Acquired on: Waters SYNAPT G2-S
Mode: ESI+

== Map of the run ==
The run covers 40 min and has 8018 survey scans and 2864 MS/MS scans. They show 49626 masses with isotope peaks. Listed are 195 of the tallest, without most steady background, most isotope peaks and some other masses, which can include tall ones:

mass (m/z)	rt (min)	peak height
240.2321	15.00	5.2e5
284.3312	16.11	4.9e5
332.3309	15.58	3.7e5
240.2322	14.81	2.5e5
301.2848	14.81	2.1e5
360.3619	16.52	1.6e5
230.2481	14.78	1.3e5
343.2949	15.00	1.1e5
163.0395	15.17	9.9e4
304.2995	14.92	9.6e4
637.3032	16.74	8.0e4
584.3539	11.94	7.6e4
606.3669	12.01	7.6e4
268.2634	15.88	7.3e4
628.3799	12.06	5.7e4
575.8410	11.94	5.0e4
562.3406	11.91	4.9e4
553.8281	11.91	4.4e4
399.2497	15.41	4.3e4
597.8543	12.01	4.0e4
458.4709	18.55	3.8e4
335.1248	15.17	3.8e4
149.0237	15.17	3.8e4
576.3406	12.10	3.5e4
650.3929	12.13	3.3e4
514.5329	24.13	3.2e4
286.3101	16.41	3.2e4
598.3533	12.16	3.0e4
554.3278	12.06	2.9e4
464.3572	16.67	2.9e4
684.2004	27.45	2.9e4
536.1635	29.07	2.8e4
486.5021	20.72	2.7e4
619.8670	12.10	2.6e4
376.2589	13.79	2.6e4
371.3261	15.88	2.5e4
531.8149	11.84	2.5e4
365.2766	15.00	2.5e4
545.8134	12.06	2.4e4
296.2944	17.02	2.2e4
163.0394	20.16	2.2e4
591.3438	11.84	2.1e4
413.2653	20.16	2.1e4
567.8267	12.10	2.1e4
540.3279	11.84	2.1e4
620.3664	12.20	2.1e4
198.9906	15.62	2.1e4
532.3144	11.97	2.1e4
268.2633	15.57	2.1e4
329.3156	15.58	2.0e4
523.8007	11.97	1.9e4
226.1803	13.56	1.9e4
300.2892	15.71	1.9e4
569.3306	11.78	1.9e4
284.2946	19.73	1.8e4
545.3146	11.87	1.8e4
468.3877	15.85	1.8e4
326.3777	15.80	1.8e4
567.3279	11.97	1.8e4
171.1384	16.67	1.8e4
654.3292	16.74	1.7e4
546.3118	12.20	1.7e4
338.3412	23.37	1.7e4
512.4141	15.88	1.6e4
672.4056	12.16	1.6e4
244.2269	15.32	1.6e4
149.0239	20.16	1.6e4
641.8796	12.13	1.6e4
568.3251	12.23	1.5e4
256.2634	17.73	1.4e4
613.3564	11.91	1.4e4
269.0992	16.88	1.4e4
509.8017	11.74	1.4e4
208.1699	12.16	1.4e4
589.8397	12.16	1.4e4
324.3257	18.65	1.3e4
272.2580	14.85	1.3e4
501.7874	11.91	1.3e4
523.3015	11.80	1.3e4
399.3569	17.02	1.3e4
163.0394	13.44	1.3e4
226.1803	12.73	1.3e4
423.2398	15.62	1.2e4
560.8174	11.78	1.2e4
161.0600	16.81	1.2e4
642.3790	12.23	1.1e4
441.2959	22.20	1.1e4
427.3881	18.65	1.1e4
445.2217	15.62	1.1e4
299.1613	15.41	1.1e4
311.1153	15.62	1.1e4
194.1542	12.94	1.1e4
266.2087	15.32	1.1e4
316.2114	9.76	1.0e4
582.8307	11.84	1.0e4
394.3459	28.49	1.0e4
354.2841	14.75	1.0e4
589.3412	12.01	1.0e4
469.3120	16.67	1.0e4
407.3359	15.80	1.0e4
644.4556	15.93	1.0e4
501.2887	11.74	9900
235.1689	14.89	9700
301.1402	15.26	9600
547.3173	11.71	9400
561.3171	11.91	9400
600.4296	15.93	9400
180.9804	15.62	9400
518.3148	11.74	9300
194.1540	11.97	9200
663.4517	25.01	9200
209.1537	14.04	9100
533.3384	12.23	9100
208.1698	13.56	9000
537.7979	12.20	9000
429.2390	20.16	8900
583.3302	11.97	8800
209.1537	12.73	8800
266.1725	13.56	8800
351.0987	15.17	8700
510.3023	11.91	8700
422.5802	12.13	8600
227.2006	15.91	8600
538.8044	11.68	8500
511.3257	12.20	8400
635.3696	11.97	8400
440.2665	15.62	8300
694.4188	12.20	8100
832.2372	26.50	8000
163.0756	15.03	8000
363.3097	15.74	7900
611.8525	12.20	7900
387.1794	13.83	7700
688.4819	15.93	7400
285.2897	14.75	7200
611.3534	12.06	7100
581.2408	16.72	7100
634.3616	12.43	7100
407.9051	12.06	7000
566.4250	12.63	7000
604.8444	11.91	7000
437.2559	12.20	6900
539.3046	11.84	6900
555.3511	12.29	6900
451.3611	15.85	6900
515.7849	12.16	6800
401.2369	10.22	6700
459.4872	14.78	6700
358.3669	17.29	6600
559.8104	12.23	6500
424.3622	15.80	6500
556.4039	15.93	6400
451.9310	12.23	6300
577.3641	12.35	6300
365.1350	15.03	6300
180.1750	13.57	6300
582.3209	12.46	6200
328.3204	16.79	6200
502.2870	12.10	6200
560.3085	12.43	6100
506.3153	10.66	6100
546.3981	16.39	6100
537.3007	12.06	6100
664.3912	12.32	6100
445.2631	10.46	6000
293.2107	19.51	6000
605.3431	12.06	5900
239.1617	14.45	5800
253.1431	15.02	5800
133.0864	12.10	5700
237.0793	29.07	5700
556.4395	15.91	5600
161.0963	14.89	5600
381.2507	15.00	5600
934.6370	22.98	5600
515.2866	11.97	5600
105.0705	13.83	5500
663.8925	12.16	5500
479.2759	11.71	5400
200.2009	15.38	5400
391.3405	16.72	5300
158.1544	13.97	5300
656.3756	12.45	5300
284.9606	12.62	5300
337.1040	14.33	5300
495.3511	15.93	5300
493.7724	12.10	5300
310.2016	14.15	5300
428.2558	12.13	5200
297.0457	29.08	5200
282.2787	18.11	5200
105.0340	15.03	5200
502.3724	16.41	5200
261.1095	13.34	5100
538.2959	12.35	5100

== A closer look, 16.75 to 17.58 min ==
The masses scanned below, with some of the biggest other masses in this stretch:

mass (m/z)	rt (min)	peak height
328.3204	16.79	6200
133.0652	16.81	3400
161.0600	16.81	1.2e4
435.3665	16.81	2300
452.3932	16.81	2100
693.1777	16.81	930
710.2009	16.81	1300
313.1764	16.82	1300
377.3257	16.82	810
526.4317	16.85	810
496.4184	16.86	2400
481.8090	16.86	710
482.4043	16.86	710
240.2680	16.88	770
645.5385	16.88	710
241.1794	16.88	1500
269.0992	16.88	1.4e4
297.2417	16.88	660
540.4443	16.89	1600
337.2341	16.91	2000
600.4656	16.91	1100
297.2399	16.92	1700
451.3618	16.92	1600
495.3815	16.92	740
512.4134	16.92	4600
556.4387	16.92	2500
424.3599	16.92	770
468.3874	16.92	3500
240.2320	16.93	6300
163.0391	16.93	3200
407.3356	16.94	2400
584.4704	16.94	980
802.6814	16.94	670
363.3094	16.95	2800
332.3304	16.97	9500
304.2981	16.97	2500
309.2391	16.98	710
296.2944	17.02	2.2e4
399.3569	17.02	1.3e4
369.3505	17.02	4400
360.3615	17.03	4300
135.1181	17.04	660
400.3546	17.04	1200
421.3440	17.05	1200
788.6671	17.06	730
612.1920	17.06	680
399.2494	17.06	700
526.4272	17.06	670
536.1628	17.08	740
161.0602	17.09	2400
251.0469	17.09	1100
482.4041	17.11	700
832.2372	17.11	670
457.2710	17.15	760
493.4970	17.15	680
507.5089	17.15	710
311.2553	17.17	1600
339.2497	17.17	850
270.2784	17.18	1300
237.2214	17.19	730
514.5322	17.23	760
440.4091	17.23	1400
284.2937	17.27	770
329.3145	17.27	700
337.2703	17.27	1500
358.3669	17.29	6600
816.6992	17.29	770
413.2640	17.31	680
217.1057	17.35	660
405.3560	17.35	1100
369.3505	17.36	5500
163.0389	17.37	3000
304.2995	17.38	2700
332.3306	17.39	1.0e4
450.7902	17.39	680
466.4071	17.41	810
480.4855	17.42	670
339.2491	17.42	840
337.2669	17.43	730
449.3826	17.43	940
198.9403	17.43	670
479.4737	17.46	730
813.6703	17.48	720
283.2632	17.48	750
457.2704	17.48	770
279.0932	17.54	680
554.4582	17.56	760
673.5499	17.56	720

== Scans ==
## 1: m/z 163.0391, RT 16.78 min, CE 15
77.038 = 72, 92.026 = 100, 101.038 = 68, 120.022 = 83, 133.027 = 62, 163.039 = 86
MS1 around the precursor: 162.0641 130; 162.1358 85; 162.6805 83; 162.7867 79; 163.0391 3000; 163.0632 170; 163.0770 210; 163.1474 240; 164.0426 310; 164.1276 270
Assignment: Assigned ions: 133.027 C8H5O2+, 101.038 C8H5+, 77.038 C6H5+. Likely formula C9H6O3 ([M+H]+, ion C9H7O3+).
Chance of each structure for C9H6O3 [M+H]+: 0.32 3-hydroxycumarine, O=c1oc2ccccc2cc1O; 0.14 Cc1coc2c1oc1ccoc12; 0.11 4-hydroxyisochromen-1-one, O=c1occ(O)c2ccccc12; 0.43 other

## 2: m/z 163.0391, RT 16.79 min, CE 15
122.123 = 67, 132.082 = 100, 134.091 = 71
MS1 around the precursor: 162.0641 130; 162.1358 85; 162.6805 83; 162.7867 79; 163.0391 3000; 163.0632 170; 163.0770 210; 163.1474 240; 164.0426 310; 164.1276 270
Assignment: Ion formula C9H7O3+; adduct and structure open. This scan alone may not settle the call. Some main peaks are unassigned, so the spectrum may be mixed.

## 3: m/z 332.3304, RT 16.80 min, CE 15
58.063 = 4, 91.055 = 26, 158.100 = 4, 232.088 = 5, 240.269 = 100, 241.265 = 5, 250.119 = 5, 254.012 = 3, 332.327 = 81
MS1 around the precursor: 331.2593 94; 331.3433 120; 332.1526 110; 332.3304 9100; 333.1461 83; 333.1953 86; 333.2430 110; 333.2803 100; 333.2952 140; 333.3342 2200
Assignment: [M]+ of C23H42N; a weak lead is Benzyl-dimethyl-tetradecylammonium, CCCCCCCCCCCCCC[N+](C)(C)Cc1ccccc1 or something close to it. Likely class: Benzene and substituted derivatives. This scan alone may not settle the call.

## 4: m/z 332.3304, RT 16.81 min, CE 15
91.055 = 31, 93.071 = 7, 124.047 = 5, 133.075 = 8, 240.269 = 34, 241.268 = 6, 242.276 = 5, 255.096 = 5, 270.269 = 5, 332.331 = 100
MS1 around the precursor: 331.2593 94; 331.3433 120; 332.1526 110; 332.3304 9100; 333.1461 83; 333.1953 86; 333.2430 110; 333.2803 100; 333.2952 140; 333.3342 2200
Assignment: [M]+ of C23H42N; a weak lead is Benzyl-dimethyl-tetradecylammonium, CCCCCCCCCCCCCC[N+](C)(C)Cc1ccccc1 or something close to it. Likely class: Benzene and substituted derivatives.

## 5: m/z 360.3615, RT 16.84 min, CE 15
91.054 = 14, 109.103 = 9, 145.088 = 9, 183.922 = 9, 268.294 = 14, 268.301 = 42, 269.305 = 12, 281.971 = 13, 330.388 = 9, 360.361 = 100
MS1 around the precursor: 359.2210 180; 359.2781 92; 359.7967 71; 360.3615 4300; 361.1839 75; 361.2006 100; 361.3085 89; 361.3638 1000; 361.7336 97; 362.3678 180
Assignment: Fragments: 268.301 C18H38N+, 91.054 C7H7+. [M]+ of C25H46N; a weak lead is Cetalkonium, CCCCCCCCCCCCCCCC[N+](C)(C)Cc1ccccc1 or something close to it.

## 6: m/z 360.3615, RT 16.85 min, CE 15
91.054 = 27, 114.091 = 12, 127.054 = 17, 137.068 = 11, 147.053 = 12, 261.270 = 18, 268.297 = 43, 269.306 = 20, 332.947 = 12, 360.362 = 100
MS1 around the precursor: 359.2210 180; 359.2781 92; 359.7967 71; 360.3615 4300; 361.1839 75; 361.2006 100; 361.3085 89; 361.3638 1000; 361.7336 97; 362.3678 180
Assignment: [M]+ of C25H46N; a weak lead is Cetalkonium, CCCCCCCCCCCCCCCC[N+](C)(C)Cc1ccccc1 or something close to it.

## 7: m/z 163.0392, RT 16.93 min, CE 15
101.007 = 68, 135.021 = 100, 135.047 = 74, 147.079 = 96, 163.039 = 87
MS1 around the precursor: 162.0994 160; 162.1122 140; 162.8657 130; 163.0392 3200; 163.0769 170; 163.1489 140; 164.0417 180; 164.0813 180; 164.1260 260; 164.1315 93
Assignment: Tentative composition C9H7O3+. This scan alone may not settle the call. Some main peaks are unassigned, so the spectrum may be mixed.

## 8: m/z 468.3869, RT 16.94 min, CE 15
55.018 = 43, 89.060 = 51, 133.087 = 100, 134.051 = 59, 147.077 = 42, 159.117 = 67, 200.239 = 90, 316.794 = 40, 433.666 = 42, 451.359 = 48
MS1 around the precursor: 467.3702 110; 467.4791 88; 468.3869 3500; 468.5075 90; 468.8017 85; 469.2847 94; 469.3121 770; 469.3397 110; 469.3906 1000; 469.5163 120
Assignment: Losses from the precursor: NH3 to 451.359. Tentative composition C24H54NO7+. This spectrum alone may not be enough to confirm it.

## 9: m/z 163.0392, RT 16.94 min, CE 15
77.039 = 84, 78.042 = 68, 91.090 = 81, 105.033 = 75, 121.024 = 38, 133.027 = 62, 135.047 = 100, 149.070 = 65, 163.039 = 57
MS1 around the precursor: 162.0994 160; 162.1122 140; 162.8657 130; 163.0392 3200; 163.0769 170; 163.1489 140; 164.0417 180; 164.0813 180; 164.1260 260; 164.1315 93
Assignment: Losses from the precursor: CH2O to 133.027, C3H2O3 to 77.039. Peaks explained: 133.027 C8H5O2+, 105.033 C7H5O+, 77.039 C6H5+. Tentative composition C9H7O3+.

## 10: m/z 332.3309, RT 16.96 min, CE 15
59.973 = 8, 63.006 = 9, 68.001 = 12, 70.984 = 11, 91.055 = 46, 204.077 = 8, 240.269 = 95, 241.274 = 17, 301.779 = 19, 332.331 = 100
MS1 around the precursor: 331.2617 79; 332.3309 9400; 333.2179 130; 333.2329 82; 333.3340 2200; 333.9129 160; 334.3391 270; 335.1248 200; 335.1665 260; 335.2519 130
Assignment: Fragments: 240.269 C16H34N+, 91.055 C7H7+. [M]+ of C23H42N; a weak lead is Benzyl-dimethyl-tetradecylammonium, CCCCCCCCCCCCCC[N+](C)(C)Cc1ccccc1 or something close to it. Likely class: Benzene and substituted derivatives.

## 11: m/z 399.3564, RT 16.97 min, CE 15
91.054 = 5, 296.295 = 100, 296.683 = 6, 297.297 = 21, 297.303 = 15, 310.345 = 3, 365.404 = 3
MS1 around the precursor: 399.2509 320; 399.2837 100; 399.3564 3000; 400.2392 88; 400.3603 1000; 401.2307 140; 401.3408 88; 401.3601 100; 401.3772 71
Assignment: Peaks explained: 296.295 C19H38NO+, 91.054 C7H7+. Likely formula C23H46N2O3 ([M+H]+, ion C23H47N2O3+). Likely class: Carboxylic acids and derivatives.
Chance of each structure for C23H46N2O3 [M+H]+: 0.50 pendecamaine, CCCCCCCCCCCCCCCC(=O)NCCC[N+](C)(C)CC(=O)[O-]; 0.50 other

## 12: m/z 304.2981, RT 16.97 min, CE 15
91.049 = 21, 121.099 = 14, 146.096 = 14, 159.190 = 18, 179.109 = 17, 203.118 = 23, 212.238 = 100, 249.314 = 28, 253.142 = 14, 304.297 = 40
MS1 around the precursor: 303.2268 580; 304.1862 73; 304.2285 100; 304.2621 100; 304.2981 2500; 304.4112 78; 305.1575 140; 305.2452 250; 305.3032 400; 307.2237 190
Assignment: Peaks explained: 212.238 C14H30N+, 121.099 C9H13+. [M]+ of C21H38N; a weak lead is Benzododecinium, CCCCCCCCCCCC[N+](C)(C)Cc1ccccc1 or something close to it. Some main peaks are unassigned, so the spectrum may be mixed.

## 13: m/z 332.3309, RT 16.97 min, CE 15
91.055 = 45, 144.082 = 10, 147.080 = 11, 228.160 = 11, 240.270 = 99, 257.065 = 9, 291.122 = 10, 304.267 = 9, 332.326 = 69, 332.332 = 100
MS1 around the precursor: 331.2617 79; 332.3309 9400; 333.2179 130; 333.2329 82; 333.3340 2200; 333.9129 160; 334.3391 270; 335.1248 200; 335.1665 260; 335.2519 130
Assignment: Fragment formulas: 240.270 C16H34N+, 91.055 C7H7+. [M]+ of C23H42N; a weak lead is Benzyl-dimethyl-tetradecylammonium, CCCCCCCCCCCCCC[N+](C)(C)Cc1ccccc1 or something close to it. Likely class: Benzene and substituted derivatives.

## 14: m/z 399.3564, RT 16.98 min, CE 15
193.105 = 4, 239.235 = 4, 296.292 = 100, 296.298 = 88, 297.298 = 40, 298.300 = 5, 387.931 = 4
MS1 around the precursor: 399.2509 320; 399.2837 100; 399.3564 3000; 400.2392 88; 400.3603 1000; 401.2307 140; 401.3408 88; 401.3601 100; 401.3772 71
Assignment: Tentative composition C23H47N2O3+. This scan alone may not settle the call.

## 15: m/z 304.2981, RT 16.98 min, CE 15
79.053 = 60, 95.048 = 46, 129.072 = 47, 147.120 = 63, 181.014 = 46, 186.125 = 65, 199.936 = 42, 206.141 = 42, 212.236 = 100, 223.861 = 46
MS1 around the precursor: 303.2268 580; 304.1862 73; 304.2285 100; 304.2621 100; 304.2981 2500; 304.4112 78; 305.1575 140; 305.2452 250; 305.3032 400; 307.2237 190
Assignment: [M]+ of C21H38N; a weak lead is Benzododecinium, CCCCCCCCCCCC[N+](C)(C)Cc1ccccc1 or something close to it. Some main peaks are unassigned, so the spectrum may be mixed.

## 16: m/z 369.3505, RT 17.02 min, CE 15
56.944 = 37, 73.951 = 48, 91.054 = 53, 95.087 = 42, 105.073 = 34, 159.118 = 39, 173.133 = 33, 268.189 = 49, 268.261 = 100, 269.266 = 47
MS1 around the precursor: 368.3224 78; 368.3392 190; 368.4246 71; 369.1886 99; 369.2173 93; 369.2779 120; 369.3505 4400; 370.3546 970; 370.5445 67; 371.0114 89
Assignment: Low-mass fragments fit 95.087 C7H11+.

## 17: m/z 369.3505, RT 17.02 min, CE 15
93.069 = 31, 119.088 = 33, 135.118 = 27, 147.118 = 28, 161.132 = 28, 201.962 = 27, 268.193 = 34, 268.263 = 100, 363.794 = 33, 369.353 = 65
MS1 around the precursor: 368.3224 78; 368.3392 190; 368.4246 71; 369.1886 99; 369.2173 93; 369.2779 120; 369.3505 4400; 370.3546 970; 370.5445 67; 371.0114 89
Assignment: Tentative composition C27H45+. This spectrum alone may not be enough to confirm it. Some main peaks are unassigned, so the spectrum may be mixed.

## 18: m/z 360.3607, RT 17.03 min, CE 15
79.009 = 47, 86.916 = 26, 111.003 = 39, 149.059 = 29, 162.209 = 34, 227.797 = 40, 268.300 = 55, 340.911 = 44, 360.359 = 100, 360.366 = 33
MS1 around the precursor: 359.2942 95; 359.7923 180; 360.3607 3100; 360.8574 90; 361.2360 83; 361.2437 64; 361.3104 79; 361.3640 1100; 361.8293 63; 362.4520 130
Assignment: Ion formula C25H46N+; adduct and structure open. This scan alone may not settle the call. Some main peaks are unassigned, so the spectrum may be mixed.

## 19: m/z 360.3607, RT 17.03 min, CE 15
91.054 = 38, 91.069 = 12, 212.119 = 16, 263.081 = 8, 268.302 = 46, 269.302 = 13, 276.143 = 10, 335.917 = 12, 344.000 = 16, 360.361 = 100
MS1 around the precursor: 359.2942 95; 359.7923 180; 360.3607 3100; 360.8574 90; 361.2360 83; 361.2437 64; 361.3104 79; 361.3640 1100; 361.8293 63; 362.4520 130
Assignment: Tentative composition C25H46N+.

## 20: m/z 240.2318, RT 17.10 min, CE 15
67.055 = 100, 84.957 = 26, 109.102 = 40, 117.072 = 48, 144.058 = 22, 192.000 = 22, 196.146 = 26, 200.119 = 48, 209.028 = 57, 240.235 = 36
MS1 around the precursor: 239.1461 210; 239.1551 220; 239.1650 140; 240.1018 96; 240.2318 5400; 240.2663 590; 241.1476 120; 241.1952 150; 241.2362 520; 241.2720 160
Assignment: Low-mass fragments fit 109.102 C8H13+, 67.055 C5H7+.

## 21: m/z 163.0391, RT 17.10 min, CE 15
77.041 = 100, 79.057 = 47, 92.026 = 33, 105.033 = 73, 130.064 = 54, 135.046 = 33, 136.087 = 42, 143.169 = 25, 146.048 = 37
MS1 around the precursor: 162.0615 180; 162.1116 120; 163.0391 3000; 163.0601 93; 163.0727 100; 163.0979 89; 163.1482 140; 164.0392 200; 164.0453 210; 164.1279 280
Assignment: Likely formula C9H6O3 ([M+H]+, ion C9H7O3+). Some main peaks are unassigned, so the spectrum may be mixed.

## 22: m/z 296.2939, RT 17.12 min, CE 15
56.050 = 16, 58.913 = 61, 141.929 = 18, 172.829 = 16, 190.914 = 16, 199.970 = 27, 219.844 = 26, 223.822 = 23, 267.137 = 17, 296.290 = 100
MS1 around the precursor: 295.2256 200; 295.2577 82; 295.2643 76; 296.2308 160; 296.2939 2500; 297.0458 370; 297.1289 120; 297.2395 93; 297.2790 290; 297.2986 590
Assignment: Appears at about the same time as scan 11, whose fragments include this mass, so it may be a piece formed before the scan. Without that clue: Low-mass fragments fit 56.050 C3H6N+.

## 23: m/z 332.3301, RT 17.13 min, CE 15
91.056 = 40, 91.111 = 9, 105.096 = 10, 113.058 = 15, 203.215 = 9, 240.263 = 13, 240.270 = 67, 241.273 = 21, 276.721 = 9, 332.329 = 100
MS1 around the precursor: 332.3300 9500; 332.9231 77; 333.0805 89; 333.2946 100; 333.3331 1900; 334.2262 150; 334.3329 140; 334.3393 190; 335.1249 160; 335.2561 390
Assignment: [M]+ of C23H42N; a weak lead is Benzyl-dimethyl-tetradecylammonium, CCCCCCCCCCCCCC[N+](C)(C)Cc1ccccc1 or something close to it.

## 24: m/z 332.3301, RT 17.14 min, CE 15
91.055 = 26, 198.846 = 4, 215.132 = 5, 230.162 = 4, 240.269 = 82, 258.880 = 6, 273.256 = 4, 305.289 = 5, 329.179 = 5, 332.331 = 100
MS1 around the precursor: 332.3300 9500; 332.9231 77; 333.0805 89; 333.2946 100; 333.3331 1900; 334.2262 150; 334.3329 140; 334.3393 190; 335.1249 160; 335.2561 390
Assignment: Benzyl-dimethyl-tetradecylammonium, CCCCCCCCCCCCCC[N+](C)(C)Cc1ccccc1 or a close isomer (C23H42N, [M]+).
Chance of each structure for C23H42N [M]+: 0.45 Benzyl-dimethyl-tetradecylammonium, CCCCCCCCCCCCCC[N+](C)(C)Cc1ccccc1; 0.55 other

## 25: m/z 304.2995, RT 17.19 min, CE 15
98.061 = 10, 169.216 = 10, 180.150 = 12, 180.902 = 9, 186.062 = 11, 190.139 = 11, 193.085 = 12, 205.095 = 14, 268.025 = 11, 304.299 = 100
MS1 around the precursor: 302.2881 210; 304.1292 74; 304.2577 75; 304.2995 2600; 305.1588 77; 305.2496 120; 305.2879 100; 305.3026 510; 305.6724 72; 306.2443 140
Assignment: Tentative composition C21H38N+. This scan alone may not settle the call.

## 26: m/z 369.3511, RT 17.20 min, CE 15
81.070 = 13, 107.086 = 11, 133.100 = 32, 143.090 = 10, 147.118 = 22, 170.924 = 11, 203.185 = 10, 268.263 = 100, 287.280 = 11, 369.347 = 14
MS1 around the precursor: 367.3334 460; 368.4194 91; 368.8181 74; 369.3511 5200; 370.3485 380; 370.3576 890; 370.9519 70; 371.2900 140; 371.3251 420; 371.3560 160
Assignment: Low-mass fragments fit 107.086 C8H11+, 81.070 C6H9+. Formula candidates: C22H45N2O2+, score 0.12.

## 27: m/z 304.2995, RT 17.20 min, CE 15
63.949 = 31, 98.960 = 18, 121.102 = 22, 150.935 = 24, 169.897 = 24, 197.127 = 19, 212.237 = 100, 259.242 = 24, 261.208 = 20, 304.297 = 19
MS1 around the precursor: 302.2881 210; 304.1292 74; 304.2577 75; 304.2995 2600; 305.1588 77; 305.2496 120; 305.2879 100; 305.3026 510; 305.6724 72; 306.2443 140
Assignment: Losses from the precursor: C2H7N to 259.242. Peaks explained: 259.242 C19H31+, 212.237 C14H30N+, 121.102 C9H13+. [M]+ of C21H38N; a weak lead is Benzododecinium, CCCCCCCCCCCC[N+](C)(C)Cc1ccccc1 or something close to it. Some main peaks are unassigned, so the spectrum may be mixed.

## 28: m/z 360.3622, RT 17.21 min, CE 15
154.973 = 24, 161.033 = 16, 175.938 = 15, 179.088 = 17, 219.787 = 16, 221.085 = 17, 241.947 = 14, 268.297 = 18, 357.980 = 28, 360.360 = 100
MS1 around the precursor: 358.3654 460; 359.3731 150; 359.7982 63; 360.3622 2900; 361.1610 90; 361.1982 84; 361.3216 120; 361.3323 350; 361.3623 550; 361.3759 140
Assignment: Ion formula C25H46N+; adduct and structure open. This scan alone may not settle the call. Some main peaks are unassigned, so the spectrum may be mixed.

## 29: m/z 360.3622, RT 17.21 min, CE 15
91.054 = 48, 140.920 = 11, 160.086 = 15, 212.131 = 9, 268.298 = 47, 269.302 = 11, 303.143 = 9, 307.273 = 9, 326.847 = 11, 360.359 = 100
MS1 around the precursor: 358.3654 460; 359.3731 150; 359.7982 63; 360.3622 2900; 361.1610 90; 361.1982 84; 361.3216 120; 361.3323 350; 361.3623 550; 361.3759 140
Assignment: Fragments: 268.298 C18H38N+, 91.054 C7H7+. [M]+ of C25H46N; a weak lead is Cetalkonium, CCCCCCCCCCCCCCCC[N+](C)(C)Cc1ccccc1 or something close to it.

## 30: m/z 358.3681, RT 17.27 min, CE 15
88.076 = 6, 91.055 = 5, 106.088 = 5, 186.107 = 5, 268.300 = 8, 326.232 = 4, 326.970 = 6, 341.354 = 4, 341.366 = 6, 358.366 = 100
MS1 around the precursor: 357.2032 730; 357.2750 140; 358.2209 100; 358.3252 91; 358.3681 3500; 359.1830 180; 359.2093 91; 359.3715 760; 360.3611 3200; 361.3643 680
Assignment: Low-mass fragments fit 88.076 C4H10NO+.

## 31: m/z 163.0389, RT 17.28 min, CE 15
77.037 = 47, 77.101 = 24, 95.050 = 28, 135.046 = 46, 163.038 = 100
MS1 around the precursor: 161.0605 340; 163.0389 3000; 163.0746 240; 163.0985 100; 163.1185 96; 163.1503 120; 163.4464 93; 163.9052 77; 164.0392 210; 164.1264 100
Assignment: Likely formula C9H6O3 ([M+H]+, ion C9H7O3+).
Chance of each structure for C9H6O3 [M+H]+: 0.09 1a,7b-dihydrooxireno[2,3-c]isochromen-3-one, O=C1OC2OC2c2ccccc21; 0.06 3-hydroxycumarine, O=c1oc2ccccc2cc1O; 0.05 Cc1coc2oc3occc3c12; 0.04 4-Methylphthalic anhydride, Cc1ccc2c(c1)C(=O)OC2=O; 0.03 Benzene-1,3,5-tricarbaldehyde, O=Cc1cc(C=O)cc(C=O)c1; 0.73 other

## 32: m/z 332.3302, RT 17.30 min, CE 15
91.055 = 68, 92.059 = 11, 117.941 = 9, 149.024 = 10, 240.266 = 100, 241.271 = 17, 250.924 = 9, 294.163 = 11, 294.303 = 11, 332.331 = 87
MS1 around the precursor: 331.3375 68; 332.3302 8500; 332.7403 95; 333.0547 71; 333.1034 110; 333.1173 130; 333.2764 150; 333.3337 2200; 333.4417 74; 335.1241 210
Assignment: [M]+ of C23H42N; a weak lead is Benzyl-dimethyl-tetradecylammonium, CCCCCCCCCCCCCC[N+](C)(C)Cc1ccccc1 or something close to it. Likely class: Benzene and substituted derivatives.

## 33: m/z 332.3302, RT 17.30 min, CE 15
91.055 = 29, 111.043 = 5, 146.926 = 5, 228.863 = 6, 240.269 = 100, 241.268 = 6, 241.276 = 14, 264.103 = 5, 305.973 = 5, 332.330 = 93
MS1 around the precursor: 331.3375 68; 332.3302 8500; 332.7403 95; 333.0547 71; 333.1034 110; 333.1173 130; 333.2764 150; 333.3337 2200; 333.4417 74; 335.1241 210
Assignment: [M]+ of C23H42N; a weak lead is Benzyl-dimethyl-tetradecylammonium, CCCCCCCCCCCCCC[N+](C)(C)Cc1ccccc1 or something close to it. Likely class: Benzene and substituted derivatives.

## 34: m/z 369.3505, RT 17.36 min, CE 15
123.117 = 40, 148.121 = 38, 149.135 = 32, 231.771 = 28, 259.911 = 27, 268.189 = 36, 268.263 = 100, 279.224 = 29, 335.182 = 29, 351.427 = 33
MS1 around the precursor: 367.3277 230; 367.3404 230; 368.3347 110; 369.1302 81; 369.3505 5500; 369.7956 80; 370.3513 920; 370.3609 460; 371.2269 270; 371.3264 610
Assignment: Tentative composition C27H45+. This spectrum alone may not be enough to confirm it. Some main peaks are unassigned, so the spectrum may be mixed.

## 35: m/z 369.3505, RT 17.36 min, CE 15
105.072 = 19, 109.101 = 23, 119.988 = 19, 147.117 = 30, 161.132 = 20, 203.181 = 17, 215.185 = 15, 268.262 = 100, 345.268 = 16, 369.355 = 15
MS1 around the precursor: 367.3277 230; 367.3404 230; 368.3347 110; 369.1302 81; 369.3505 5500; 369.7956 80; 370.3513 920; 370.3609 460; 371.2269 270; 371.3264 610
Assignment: Tentative composition C27H45+. This spectrum alone may not be enough to confirm it. Some main peaks are unassigned, so the spectrum may be mixed.

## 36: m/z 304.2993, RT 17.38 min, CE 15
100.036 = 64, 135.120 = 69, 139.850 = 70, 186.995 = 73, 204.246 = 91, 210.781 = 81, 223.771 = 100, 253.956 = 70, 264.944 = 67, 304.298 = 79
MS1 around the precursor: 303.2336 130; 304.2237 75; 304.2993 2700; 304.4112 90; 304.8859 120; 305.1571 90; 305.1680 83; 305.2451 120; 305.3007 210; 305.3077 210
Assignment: Tentative composition C21H38N+. This scan alone may not settle the call. Some main peaks are unassigned, so the spectrum may be mixed.

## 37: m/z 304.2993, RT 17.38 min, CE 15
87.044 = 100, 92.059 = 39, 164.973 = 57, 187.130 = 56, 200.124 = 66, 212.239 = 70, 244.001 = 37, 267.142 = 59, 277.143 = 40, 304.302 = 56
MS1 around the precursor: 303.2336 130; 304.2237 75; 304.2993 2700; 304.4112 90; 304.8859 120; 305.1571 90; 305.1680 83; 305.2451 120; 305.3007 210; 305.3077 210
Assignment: Tentative composition C21H38N+. This scan alone may not settle the call. Some main peaks are unassigned, so the spectrum may be mixed.

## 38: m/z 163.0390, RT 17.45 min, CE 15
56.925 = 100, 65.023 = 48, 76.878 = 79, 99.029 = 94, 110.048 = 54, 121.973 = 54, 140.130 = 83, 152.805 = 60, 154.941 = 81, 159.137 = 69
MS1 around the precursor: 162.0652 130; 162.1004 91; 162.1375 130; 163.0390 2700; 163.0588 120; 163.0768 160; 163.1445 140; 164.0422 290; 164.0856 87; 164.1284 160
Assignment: Tentative composition C9H7O3+. This scan alone may not settle the call. Some main peaks are unassigned, so the spectrum may be mixed.

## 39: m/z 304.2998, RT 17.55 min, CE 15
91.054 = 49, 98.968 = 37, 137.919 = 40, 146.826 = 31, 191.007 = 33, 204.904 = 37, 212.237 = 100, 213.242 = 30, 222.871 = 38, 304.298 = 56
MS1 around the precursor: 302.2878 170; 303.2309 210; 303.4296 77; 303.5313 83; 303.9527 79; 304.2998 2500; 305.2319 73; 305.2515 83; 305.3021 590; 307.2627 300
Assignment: [M]+ of C21H38N; a weak lead is Benzododecinium, CCCCCCCCCCCC[N+](C)(C)Cc1ccccc1 or something close to it. Some main peaks are unassigned, so the spectrum may be mixed.

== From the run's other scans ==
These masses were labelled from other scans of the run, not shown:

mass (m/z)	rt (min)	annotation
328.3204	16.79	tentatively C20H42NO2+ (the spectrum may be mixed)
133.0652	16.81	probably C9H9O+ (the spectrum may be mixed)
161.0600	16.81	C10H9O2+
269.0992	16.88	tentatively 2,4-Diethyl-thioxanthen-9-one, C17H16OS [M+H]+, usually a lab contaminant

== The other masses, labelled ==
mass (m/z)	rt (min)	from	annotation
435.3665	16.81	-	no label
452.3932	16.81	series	likely an ethoxylated polymer, one of a series with steps of C2H4O
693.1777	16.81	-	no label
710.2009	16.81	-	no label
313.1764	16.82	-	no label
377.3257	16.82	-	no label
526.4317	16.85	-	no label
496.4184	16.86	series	likely an ethoxylated polymer, one of a series with steps of C2H4O
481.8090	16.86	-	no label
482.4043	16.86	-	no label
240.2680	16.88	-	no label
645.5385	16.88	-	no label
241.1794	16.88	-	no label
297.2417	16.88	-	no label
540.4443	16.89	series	likely an ethoxylated polymer, one of a series with steps of C2H4O
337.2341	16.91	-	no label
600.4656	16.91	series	likely an ethoxylated polymer, one of a series with steps of C2H4O
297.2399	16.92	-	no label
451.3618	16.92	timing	probably an in-source fragment of the molecule that gives 468.3874 (tentatively C24H54NO7+), in a PEG-type series, so probably a contaminant
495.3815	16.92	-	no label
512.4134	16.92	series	likely an ethoxylated polymer, one of a series with steps of C2H4O
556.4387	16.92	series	likely an ethoxylated polymer, one of a series with steps of C2H4O
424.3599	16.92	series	likely an ethoxylated polymer, one of a series with steps of C2H4O
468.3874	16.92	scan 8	tentatively C24H54NO7+, in a PEG-type series, so probably a contaminant
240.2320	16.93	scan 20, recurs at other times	no label (perhaps background, or a peak's tail)
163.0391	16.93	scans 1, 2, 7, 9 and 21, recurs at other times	probably C9H6O3 [M+H]+ (perhaps background, or a peak's tail)
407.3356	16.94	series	likely an ethoxylated polymer, one of a series with steps of C2H4O
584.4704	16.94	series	likely an ethoxylated polymer, one of a series with steps of C2H4O
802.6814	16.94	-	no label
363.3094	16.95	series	likely an ethoxylated polymer, one of a series with steps of C2H4O
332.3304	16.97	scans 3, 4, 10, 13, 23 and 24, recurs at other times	Benzyl-dimethyl-tetradecylammonium or an isomer, C23H42N [M]+, usually a lab contaminant (perhaps background, or a peak's tail)
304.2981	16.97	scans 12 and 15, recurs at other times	tentatively Benzododecinium or an isomer, C21H38N [M]+ (the spectrum may be mixed), usually a lab contaminant (perhaps background, or a peak's tail)
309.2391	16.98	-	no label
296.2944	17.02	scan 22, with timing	probably an in-source fragment of the molecule that gives 399.3569 (C23H46N2O3)
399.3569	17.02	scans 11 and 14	probably C23H46N2O3 [M+H]+
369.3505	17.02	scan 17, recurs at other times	tentatively C27H45+ (the spectrum may be mixed) (perhaps background, or a peak's tail)
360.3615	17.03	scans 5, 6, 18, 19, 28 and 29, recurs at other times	tentatively Cetalkonium or an isomer, C25H46N [M]+, usually a lab contaminant (perhaps background, or a peak's tail)
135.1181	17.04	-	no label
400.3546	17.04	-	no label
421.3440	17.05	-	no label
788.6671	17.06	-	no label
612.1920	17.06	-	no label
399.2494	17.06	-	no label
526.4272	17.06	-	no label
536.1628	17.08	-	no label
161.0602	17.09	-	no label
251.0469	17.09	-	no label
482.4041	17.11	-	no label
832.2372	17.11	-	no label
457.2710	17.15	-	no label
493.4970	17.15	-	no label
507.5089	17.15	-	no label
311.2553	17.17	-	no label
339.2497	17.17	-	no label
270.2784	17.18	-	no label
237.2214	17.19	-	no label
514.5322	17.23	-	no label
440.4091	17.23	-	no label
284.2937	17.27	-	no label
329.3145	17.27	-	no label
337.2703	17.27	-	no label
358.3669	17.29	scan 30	no label
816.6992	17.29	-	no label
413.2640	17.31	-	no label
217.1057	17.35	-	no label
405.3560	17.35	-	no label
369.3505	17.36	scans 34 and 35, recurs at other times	tentatively C27H45+ (the spectrum may be mixed) (perhaps background, or a peak's tail)
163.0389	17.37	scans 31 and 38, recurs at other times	probably C9H6O3 [M+H]+ (perhaps background, or a peak's tail)
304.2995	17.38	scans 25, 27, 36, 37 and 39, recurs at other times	tentatively Benzododecinium or an isomer, C21H38N [M]+ (the spectrum may be mixed), usually a lab contaminant (perhaps background, or a peak's tail)
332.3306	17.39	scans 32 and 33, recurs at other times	tentatively Benzyl-dimethyl-tetradecylammonium or an isomer, C23H42N [M]+, usually a lab contaminant (perhaps background, or a peak's tail)
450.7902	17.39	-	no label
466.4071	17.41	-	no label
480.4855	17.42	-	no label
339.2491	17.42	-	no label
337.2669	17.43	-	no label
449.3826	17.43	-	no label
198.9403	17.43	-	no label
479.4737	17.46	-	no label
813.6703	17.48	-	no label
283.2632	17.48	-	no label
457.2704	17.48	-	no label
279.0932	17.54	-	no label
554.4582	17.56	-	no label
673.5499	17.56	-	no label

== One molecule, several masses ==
- At 17.02 min, 2 masses probably come from one molecule, C23H46N2O3: 399.3569 [M+H]+ and 296.2944 fragment.